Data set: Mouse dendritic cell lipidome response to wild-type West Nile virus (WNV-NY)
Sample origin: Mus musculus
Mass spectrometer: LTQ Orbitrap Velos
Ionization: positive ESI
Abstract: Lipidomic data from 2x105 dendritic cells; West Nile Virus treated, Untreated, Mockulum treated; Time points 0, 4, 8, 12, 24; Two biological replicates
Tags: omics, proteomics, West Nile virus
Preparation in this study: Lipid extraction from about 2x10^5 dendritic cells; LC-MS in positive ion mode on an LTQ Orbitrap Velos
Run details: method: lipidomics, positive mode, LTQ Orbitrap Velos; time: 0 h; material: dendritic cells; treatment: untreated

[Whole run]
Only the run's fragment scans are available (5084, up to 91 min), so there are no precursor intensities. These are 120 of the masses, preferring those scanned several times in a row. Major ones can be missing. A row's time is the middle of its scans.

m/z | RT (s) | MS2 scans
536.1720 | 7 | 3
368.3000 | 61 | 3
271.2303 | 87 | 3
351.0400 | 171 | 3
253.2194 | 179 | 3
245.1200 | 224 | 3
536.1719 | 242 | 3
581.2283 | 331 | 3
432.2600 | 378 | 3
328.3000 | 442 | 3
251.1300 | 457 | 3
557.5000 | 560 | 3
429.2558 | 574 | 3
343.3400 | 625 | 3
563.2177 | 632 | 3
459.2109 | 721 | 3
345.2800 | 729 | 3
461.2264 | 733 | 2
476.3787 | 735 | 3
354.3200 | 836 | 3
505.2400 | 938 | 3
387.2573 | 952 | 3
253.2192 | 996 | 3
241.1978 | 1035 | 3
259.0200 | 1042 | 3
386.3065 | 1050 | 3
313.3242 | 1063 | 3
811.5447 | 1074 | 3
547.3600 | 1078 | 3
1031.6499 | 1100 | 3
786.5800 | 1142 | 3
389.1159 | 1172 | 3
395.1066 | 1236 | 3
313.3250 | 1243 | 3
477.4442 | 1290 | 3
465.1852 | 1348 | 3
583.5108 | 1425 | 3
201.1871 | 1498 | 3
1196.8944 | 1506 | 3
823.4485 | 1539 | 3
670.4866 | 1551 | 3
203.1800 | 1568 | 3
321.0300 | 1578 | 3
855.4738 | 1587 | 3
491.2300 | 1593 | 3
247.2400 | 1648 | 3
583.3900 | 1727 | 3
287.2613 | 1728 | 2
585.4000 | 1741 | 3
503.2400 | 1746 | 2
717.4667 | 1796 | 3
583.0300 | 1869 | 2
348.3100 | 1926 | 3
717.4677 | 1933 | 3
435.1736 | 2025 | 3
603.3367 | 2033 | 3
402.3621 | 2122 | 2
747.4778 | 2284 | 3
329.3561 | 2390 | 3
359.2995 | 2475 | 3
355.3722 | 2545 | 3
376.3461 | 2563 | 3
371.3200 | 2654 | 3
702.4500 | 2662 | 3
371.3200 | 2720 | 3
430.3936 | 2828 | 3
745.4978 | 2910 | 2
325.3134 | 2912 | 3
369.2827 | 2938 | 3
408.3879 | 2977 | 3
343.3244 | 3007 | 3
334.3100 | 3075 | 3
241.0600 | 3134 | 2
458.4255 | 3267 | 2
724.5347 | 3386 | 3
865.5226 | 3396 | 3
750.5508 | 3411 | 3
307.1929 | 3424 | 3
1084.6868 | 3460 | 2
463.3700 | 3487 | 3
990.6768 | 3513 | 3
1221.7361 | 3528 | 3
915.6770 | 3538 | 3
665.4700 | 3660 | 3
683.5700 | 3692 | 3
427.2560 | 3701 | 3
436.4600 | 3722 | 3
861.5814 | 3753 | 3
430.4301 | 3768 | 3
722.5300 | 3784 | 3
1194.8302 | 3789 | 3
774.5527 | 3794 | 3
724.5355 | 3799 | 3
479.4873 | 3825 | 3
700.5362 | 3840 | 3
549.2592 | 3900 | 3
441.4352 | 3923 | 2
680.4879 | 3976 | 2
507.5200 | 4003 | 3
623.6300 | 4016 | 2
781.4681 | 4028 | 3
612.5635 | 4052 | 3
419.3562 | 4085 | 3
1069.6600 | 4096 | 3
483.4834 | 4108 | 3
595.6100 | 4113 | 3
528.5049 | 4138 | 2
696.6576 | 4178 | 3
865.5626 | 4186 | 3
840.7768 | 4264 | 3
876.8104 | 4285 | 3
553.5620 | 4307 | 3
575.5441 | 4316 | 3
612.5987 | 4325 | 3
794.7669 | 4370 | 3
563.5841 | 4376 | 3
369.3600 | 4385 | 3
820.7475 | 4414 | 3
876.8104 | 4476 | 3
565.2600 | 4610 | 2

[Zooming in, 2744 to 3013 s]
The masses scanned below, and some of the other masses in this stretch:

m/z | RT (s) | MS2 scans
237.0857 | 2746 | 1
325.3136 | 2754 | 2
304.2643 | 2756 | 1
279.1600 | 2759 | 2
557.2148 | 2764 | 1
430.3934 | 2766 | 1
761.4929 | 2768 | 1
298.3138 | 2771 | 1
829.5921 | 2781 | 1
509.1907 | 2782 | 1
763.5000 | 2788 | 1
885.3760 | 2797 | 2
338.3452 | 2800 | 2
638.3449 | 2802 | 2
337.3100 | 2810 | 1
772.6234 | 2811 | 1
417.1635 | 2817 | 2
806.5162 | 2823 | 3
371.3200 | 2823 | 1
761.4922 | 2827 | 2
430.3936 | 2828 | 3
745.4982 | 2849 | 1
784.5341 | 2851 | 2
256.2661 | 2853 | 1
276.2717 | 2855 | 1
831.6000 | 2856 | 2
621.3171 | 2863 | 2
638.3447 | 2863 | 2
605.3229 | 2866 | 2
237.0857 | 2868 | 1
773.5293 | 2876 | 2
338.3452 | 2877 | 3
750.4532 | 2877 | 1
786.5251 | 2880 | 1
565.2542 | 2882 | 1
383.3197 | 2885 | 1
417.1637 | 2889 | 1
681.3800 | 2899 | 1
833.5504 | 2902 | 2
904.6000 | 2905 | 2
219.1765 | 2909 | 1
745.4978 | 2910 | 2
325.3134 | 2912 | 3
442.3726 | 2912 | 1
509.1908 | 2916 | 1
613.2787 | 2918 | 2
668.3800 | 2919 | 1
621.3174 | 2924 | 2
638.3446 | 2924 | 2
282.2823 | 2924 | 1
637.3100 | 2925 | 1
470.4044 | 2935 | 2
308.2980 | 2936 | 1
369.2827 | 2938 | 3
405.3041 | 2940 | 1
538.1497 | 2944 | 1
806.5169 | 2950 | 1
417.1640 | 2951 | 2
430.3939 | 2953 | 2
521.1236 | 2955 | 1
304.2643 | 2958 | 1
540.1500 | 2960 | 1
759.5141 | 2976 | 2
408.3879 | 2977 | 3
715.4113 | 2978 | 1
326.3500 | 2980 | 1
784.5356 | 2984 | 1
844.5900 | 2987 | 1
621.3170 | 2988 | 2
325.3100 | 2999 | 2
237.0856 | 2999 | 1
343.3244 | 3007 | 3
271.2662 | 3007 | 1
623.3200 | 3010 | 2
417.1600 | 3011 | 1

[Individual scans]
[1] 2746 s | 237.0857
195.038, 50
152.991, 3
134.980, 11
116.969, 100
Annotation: Probably not a sample metabolite as such: calcium adduct ion, CaC8H21O3S+.

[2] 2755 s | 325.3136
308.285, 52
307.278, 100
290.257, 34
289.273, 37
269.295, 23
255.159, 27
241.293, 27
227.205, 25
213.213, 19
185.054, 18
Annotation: Best ion formula, uncertain: C21H41O2+. This scan alone may not settle the call. Much of the strong signal is not assigned to this ion.

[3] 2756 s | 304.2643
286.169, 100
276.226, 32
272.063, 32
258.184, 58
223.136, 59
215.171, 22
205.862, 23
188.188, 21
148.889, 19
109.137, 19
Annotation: The ion is C18H35NNaO+. This ion alone may not settle the call. Much of the strong signal is not assigned to this ion.

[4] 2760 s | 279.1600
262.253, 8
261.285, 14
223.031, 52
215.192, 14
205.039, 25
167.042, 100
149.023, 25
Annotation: Best ion formula, uncertain: C16H23O4+. This scan alone may not settle the call. Much of the strong signal is not assigned to this ion.

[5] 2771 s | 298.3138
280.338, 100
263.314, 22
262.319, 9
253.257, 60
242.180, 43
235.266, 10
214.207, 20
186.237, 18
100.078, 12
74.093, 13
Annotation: Best ion formula, uncertain: C19H40NO+. This scan alone may not settle the call.

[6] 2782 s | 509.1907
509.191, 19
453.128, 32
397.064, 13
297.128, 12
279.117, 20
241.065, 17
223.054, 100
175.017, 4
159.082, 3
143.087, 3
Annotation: Likely metal adduct ion.

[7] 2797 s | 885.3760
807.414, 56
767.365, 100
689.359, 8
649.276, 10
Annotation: Best ion formula, uncertain: C53H59O8P2+. This scan alone may not settle the call.

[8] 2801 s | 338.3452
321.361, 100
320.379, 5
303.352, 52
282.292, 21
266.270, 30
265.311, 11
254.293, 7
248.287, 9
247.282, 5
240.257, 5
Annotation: The ion is C22H44NO+. This scan alone may not settle the call. Much of the strong signal is not assigned to this ion.

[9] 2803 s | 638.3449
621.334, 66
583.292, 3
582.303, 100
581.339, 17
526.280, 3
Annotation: Best ion formula, uncertain: C33H54NO7P2+. This ion alone may not settle the call. Much of the strong signal is not assigned to this ion.

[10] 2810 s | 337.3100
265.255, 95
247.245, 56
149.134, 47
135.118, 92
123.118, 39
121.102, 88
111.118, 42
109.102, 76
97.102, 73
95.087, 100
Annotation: Likely formula C22H40O2 ([M+H]+, ion C22H41O2+).
Assigned peaks: m/z 265.255 C18H33O+ (loss of C4H8O) | m/z 247.245 C18H31+ (loss of C4H10O2) | m/z 149.134 C11H17+ | m/z 135.118 C10H15+ | m/z 123.118 C9H15+ | m/z 121.102 C9H13+ | m/z 111.118 C8H15+ | m/z 109.102 C8H13+ | m/z 97.102 C7H13+ | m/z 95.087 C7H11+

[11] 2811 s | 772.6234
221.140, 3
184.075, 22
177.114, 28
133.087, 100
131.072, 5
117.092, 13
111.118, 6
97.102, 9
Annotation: [M+NH4]+ of C40H82O12; a weak lead is CCCCCCCCCCCCCCCCCCOCCOCCOCCOCCOCCOCCOCCOCCOCCOCCOCCO or something close to it.
Assigned peaks: m/z 177.114 C8H17O4+ | m/z 133.087 C6H13O3+ | m/z 131.072 C6H11O3+ | m/z 117.092 C6H13O2+ | m/z 111.118 C8H15+ | m/z 97.102 C7H13+
Chance of each structure for C40H82O12 [M+NH4]+: 45% CCCCCCCCCCCCCCCCCCOCCOCCOCCOCCOCCOCCOCCOCCOCCOCCOCCO | 55% something else

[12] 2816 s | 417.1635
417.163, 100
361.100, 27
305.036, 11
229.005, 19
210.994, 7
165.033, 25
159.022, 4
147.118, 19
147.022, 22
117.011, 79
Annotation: [M+H]+ of C19H30O6P2; a weak lead is CC(C)(C)c1ccc(OP2OCC3(COP(O)OC3)CO2)c(C(C)(C)C)c1 or something close to it.
Assigned peaks: m/z 417.163 C19H31O6P2+ (precursor) | m/z 361.100 C15H23O6P2+ (loss of C4H8) | m/z 305.036 C11H15O6P2+ | m/z 210.994 C5H9O5P2+ | m/z 159.022 C6H8O3P+ | m/z 147.118 C11H15+ | m/z 147.022 C5H8O3P+
Chance of each structure for C19H30O6P2 [M+H]+: 35% CC(C)(C)c1ccc(OP2OCC3(COP(O)OC3)CO2)c(C(C)(C)C)c1 | 3% CC(C)(C)c1cccc(C(C)(C)C)c1OP1OCC2(COP(O)OC2)CO1 (in silico) | 62% something else

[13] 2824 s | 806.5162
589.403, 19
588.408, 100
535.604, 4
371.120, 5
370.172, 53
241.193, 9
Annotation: Likely formula C48H69N3O6 ([M+Na]+, ion C48H69N3NaO6+). This scan alone may not settle the call.

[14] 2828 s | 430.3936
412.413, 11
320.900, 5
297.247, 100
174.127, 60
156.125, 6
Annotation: The ion is C25H52NO4+. This scan alone may not settle the call. Much of the strong signal is not assigned to this ion.

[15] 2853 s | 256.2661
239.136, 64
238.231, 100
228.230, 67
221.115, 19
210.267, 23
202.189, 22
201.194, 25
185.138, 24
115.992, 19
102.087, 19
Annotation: No confident formula. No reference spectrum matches.

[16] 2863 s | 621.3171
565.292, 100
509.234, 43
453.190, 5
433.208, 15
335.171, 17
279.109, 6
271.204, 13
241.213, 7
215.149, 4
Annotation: Likely formula C33H50O7P2 ([M+H]+, ion C33H51O7P2+). This scan alone may not settle the call.
Assigned peaks: m/z 565.292 C30H47O6P2+ (loss of C3H4O) | m/z 433.208 C24H35O3P2+
Chance of each structure for C33H50O7P2 [M+H]+: 29% CC(C)(C)c1ccc(OP2OCC3(CO2)COP(=O)(Oc2ccc(C(C)(C)C)cc2C(C)(C)C)OC3)c(C(C)(C)C)c1 | 3% CC(C)(C)c1ccc(OP2(=O)OCC3(CO2)COP(=O)(c2ccc(C(C)(C)C)cc2C(C)(C)C)OC3)c(C(C)(C)C)c1 (in silico) | 68% something else

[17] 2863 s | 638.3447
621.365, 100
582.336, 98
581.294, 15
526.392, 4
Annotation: Best ion formula, uncertain: C33H54NO7P2+. This ion alone may not settle the call. Much of the strong signal is not assigned to this ion.

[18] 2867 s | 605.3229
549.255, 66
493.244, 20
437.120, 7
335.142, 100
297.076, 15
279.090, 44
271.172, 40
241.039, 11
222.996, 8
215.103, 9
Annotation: The ion is C33H51O6P2+. This scan alone may not settle the call.

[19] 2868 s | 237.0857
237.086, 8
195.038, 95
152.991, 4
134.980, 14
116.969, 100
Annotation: Probably not a sample metabolite as such: calcium adduct ion, CaC8H21O3S+.

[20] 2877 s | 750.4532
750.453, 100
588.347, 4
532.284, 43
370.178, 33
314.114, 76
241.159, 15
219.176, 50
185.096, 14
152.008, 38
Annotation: Likely formula C44H61N3O6 ([M+Na]+, ion C44H61N3NaO6+).
Assigned peaks: m/z 750.453 C44H61N3NaO6+ (precursor) | m/z 152.008 C3H3N3NaO3+
Chance of each structure for C44H61N3O6 [M+Na]+: 24% CC(C)(C)c1cc(Cn2c(=O)n(Cc3cc(C(C)(C)C)c(O)c(C(C)(C)C)c3)c(=O)n(Cc3cc(C(C)(C)C)c(O)c(C(C)(C)C)c3)c2=O)ccc1O | 3% CCCCc1cc(O)ccc1Cn1c(=O)n(Cc2cc(CCCC)c(O)c(CCCC)c2)c(=O)n(Cc2cc(CCCC)c(O)c(CCCC)c2)c1=O | 73% something else

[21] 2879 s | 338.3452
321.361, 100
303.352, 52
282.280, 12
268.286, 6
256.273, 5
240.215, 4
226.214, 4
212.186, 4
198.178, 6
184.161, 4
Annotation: The ion is C22H44NO+. This scan alone may not settle the call. Much of the strong signal is not assigned to this ion.

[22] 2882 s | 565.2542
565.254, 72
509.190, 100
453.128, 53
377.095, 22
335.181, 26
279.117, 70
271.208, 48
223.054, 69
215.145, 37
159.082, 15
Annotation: Best ion formula, uncertain: C29H43O7P2+.
Assigned peaks: m/z 565.254 C29H43O7P2+ (precursor) | m/z 509.190 C25H35O7P2+ (loss of C4H8) | m/z 453.128 C21H27O7P2+ | m/z 377.095 C15H23O7P2+ | m/z 271.208 C19H27O+ | m/z 215.145 C15H19O+ | m/z 159.082 C11H11O+

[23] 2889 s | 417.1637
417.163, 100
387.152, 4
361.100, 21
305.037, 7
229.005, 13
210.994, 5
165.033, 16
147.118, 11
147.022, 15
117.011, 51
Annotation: [M+H]+ of C19H30O6P2; a weak lead is CC(C)(C)c1ccc(OP2OCC3(COP(O)OC3)CO2)c(C(C)(C)C)c1 or something close to it.
Assigned peaks: m/z 417.163 C19H31O6P2+ (precursor) | m/z 387.152 C18H29O5P2+ (loss of CH2O) | m/z 361.100 C15H23O6P2+ (loss of C4H8) | m/z 305.037 C11H15O6P2+ | m/z 229.005 C5H11O6P2+ | m/z 210.994 C5H9O5P2+ | m/z 147.118 C11H15+ | m/z 147.022 C5H8O3P+
Chance of each structure for C19H30O6P2 [M+H]+: 35% CC(C)(C)c1ccc(OP2OCC3(COP(O)OC3)CO2)c(C(C)(C)C)c1 | 3% CC(C)(C)c1cccc(C(C)(C)C)c1OP1OCC2(COP(O)OC2)CO1 (in silico) | 62% something else

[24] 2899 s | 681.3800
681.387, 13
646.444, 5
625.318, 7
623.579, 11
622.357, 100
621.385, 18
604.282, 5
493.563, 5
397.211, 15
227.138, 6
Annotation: No confident formula. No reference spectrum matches.

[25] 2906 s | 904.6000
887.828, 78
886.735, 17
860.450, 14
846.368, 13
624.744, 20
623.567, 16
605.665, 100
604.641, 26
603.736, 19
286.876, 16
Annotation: Best ion formula, uncertain: C47H87NO13P+. Much of the strong signal is not assigned to this ion.

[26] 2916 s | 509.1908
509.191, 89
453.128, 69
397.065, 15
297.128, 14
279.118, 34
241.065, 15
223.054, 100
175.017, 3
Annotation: Likely metal adduct ion.

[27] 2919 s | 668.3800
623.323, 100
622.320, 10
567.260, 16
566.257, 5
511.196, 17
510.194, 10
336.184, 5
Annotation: Neutral losses: C2H7N to 623.323. Ranked ion formulas (unconfirmed): C36H55NNaO9+, score 0.10. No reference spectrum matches.

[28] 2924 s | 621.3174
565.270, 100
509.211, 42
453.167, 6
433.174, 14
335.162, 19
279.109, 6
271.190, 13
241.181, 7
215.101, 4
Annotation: The ion is C33H51O7P2+. This scan alone may not settle the call. Much of the strong signal is not assigned to this ion.

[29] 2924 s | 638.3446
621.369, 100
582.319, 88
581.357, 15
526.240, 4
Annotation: Best ion formula, uncertain: C33H54NO7P2+. This ion alone may not settle the call.

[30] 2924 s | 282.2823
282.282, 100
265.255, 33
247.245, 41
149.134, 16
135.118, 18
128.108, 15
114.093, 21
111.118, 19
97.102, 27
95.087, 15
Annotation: A weak lead: FA 18:1 amide, C18H35NO, [M+H]+.
Assigned peaks: m/z 282.282 C18H36NO+ (precursor) | m/z 265.255 C18H33O+ (loss of NH3) | m/z 247.245 C18H31+ (loss of H2O + NH3) | m/z 149.134 C11H17+ | m/z 135.118 C10H15+ | m/z 128.108 C7H14NO+ | m/z 114.093 C6H12NO+ | m/z 111.118 C8H15+ | m/z 97.102 C7H13+ | m/z 95.087 C7H11+

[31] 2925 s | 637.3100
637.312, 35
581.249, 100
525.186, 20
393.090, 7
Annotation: Neutral losses: C4H8 to 581.249. Ranked ion formulas (unconfirmed): C29H49O15+, score 0.34. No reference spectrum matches.

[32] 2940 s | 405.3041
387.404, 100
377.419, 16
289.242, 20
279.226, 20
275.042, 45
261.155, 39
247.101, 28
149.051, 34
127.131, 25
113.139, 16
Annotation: Best ion formula, uncertain: C25H41O4+. This scan alone may not settle the call. Much of the strong signal is not assigned to this ion.

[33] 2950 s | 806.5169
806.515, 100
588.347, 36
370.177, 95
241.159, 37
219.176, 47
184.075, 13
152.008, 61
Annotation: [M+Na]+ of C48H69N3O6; a weak lead is CC(C)Cc1cc(Cn2c(=O)n(Cc3cc(CC(C)C)c(O)c(C(C)(C)C)c3)c(=O)n(Cc3cc(CC(C)C)c(O)c(C(C)(C)C)c3)c2=O)cc(C(C)(C)C)c1O or something close to it.
Assigned peaks: m/z 806.515 C48H69N3NaO6+ (precursor) | m/z 152.008 C3H3N3NaO3+

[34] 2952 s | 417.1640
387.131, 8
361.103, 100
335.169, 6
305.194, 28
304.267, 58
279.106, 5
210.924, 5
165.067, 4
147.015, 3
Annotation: [M+H]+ of C19H30O6P2; best candidate, uncertain: CC(C)(C)c1ccc(OP2OCC3(COP(O)OC3)CO2)c(C(C)(C)C)c1. This scan alone may not settle the call.
Assigned peaks: m/z 361.103 C15H23O6P2+ (loss of C4H8)
Chance of each structure for C19H30O6P2 [M+H]+: 52% CC(C)(C)c1ccc(OP2OCC3(COP(O)OC3)CO2)c(C(C)(C)C)c1 | 48% something else

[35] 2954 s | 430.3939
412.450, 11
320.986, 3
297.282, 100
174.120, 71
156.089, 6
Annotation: The ion is C25H52NO4+. This scan alone may not settle the call.
Assigned peaks: m/z 297.282 C19H37O2+

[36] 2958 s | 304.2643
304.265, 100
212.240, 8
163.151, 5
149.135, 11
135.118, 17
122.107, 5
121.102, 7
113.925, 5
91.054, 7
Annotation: Likely formula C20H33NO ([M+H]+, ion C20H34NO+).
Assigned peaks: m/z 304.265 C20H34NO+ (precursor) | m/z 212.240 C14H30N+ (loss of C6H4O) | m/z 163.151 C12H19+ | m/z 149.135 C11H17+ | m/z 135.118 C10H15+ | m/z 121.102 C9H13+ | m/z 91.054 C7H7+

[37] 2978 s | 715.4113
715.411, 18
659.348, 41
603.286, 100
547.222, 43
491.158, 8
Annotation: Neutral losses: C4H8 to 659.348. Ranked ion formulas (unconfirmed): C40H59O11+, score 0.14. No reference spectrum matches.

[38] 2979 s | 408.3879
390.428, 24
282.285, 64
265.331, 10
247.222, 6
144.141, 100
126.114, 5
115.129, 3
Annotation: Best ion formula, uncertain: C26H50NO2+.
Assigned peaks: m/z 282.285 C18H36NO+ | m/z 144.141 C8H18NO+

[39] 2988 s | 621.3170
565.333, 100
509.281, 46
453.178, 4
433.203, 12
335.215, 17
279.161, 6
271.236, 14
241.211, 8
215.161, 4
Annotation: The ion is C33H51O7P2+. This scan alone may not settle the call.

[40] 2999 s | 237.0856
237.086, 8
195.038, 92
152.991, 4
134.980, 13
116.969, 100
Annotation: Probably not a sample metabolite as such: calcium adduct ion, CaC8H21O3S+.

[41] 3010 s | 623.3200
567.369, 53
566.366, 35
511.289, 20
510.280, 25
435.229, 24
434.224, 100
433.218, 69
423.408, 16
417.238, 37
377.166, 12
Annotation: Best ion formula, uncertain: C33H51O7P2+. What was isolated is the M+2 isotope of that ion.

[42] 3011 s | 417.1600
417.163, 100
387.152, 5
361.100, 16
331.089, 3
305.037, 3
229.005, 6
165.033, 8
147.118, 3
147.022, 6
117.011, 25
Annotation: [M+H]+ of C19H30O6P2; a weak lead is CC(C)(C)c1ccc(OP2OCC3(COP(O)OC3)CO2)c(C(C)(C)C)c1 or something close to it.
Assigned peaks: m/z 417.163 C19H31O6P2+ (precursor) | m/z 387.152 C18H29O5P2+ (loss of CH2O) | m/z 361.100 C15H23O6P2+ (loss of C4H8) | m/z 331.089 C14H21O5P2+ (loss of C5H10O) | m/z 305.037 C11H15O6P2+ | m/z 229.005 C5H11O6P2+ | m/z 147.118 C11H15+ | m/z 147.022 C5H8O3P+
Chance of each structure for C19H30O6P2 [M+H]+: 35% CC(C)(C)c1ccc(OP2OCC3(COP(O)OC3)CO2)c(C(C)(C)C)c1 | 3% CC(C)(C)c1cccc(C(C)(C)C)c1OP1OCC2(COP(O)OC2)CO1 (in silico) | 62% something else

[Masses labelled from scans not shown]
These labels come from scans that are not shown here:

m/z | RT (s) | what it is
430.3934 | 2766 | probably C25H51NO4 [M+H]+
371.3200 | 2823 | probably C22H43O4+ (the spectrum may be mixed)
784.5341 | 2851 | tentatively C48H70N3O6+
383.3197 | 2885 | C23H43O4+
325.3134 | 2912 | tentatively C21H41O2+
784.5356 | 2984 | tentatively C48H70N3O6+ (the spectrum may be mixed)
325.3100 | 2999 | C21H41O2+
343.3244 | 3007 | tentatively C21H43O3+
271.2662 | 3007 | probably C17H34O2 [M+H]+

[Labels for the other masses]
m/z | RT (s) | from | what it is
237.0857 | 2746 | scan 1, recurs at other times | probably a calcium adduct ion (perhaps background, or a peak's tail)
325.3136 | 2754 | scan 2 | tentatively C21H41O2+ (the spectrum may be mixed)
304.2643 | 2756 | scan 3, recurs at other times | probably C18H35NNaO+ (the spectrum may be mixed) (perhaps background, or a peak's tail)
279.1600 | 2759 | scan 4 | tentatively C16H23O4+ (the spectrum may be mixed)
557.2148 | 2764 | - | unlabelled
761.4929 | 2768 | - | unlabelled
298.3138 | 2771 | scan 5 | tentatively C19H40NO+
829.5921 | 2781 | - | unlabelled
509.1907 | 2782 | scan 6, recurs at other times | probably a metal adduct ion (perhaps background, or a peak's tail)
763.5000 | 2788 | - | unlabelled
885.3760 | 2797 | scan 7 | tentatively C53H59O8P2+
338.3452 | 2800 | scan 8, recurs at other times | probably C22H44NO+ (the spectrum may be mixed) (perhaps background, or a peak's tail)
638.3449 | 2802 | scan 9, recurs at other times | tentatively C33H54NO7P2+ (the spectrum may be mixed) (perhaps background, or a peak's tail)
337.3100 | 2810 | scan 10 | probably C22H40O2 [M+H]+
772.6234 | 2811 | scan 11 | tentatively CCCCCCCCCCCCCCCCCCOCCOCCOCCOCCOCCOCCOCCOCCOCCOCCOCCO or an isomer, C40H82O12 [M+NH4]+, usually a lab contaminant
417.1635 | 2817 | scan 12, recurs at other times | tentatively CC(C)(C)c1ccc(OP2OCC3(COP(O)OC3)CO2)c(C(C)(C)C)c1 or an isomer, C19H30O6P2 [M+H]+, usually a lab contaminant (perhaps background, or a peak's tail)
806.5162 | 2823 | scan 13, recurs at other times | probably C48H69N3O6 [M+Na]+ (perhaps background, or a peak's tail)
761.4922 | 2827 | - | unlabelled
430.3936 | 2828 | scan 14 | probably C25H52NO4+ (the spectrum may be mixed)
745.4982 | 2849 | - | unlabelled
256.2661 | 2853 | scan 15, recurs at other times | unlabelled (perhaps background, or a peak's tail)
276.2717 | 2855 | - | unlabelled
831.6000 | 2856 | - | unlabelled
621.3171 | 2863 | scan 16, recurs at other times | probably C33H50O7P2 [M+H]+ (perhaps background, or a peak's tail)
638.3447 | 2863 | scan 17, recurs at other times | tentatively C33H54NO7P2+ (the spectrum may be mixed) (perhaps background, or a peak's tail)
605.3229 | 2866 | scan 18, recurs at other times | probably C33H51O6P2+ (perhaps background, or a peak's tail)
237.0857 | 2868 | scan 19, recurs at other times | probably a calcium adduct ion (perhaps background, or a peak's tail)
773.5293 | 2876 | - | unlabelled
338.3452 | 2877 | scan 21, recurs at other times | probably C22H44NO+ (the spectrum may be mixed) (perhaps background, or a peak's tail)
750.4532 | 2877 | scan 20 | probably C44H61N3O6 [M+Na]+
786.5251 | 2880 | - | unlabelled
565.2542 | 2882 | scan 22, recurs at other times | tentatively C29H43O7P2+ (perhaps background, or a peak's tail)
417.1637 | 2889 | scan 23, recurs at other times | tentatively CC(C)(C)c1ccc(OP2OCC3(COP(O)OC3)CO2)c(C(C)(C)C)c1 or an isomer, C19H30O6P2 [M+H]+, usually a lab contaminant (perhaps background, or a peak's tail)
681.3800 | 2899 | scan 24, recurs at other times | unlabelled (perhaps background, or a peak's tail)
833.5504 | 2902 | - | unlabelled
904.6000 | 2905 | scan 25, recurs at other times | tentatively C47H87NO13P+ (the spectrum may be mixed) (perhaps background, or a peak's tail)
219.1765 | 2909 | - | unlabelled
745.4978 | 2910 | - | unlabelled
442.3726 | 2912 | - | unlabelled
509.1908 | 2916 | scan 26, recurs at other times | probably a metal adduct ion (perhaps background, or a peak's tail)
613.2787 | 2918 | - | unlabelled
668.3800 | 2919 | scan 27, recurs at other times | unlabelled (perhaps background, or a peak's tail)
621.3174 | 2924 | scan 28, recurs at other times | probably C33H51O7P2+ (the spectrum may be mixed) (perhaps background, or a peak's tail)
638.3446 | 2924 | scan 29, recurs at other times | tentatively C33H54NO7P2+ (perhaps background, or a peak's tail)
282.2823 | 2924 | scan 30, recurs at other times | tentatively FA 18:1 amide, C18H35NO [M+H]+, usually a lab contaminant (perhaps background, or a peak's tail)
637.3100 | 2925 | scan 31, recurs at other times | unlabelled (perhaps background, or a peak's tail)
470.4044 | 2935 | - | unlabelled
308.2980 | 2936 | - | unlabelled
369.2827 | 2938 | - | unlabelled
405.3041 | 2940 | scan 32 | tentatively C25H41O4+ (the spectrum may be mixed)
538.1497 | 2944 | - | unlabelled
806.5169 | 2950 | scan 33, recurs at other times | tentatively CC(C)Cc1cc(Cn2c(=O)n(Cc3cc(CC(C)C)c(O)c(C(C)(C)C)c3)c(=O)n(Cc3cc(CC(C)C)c(O)c(C(C)(C)C)c3)c2=O)cc(C(C)(C)C)c1O or an isomer, C48H69N3O6 [M+Na]+, usually a lab contaminant (perhaps background, or a peak's tail)
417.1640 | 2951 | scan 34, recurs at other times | tentatively CC(C)(C)c1ccc(OP2OCC3(COP(O)OC3)CO2)c(C(C)(C)C)c1, C19H30O6P2 [M+H]+, usually a lab contaminant (perhaps background, or a peak's tail)
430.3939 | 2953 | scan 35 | probably C25H52NO4+
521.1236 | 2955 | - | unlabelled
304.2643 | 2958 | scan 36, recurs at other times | probably C20H33NO [M+H]+ (perhaps background, or a peak's tail)
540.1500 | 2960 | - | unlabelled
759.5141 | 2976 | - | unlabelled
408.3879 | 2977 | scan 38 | tentatively C26H50NO2+
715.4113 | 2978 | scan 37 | unlabelled
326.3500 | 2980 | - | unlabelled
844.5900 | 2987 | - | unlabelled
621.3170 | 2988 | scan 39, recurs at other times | probably C33H51O7P2+ (perhaps background, or a peak's tail)
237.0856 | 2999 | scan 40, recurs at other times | probably a calcium adduct ion (perhaps background, or a peak's tail)
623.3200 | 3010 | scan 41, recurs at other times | perhaps an isotope peak of C33H51O7P2+ (perhaps background, or a peak's tail)
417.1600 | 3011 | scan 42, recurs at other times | tentatively CC(C)(C)c1ccc(OP2OCC3(COP(O)OC3)CO2)c(C(C)(C)C)c1 or an isomer, C19H30O6P2 [M+H]+, usually a lab contaminant (perhaps background, or a peak's tail)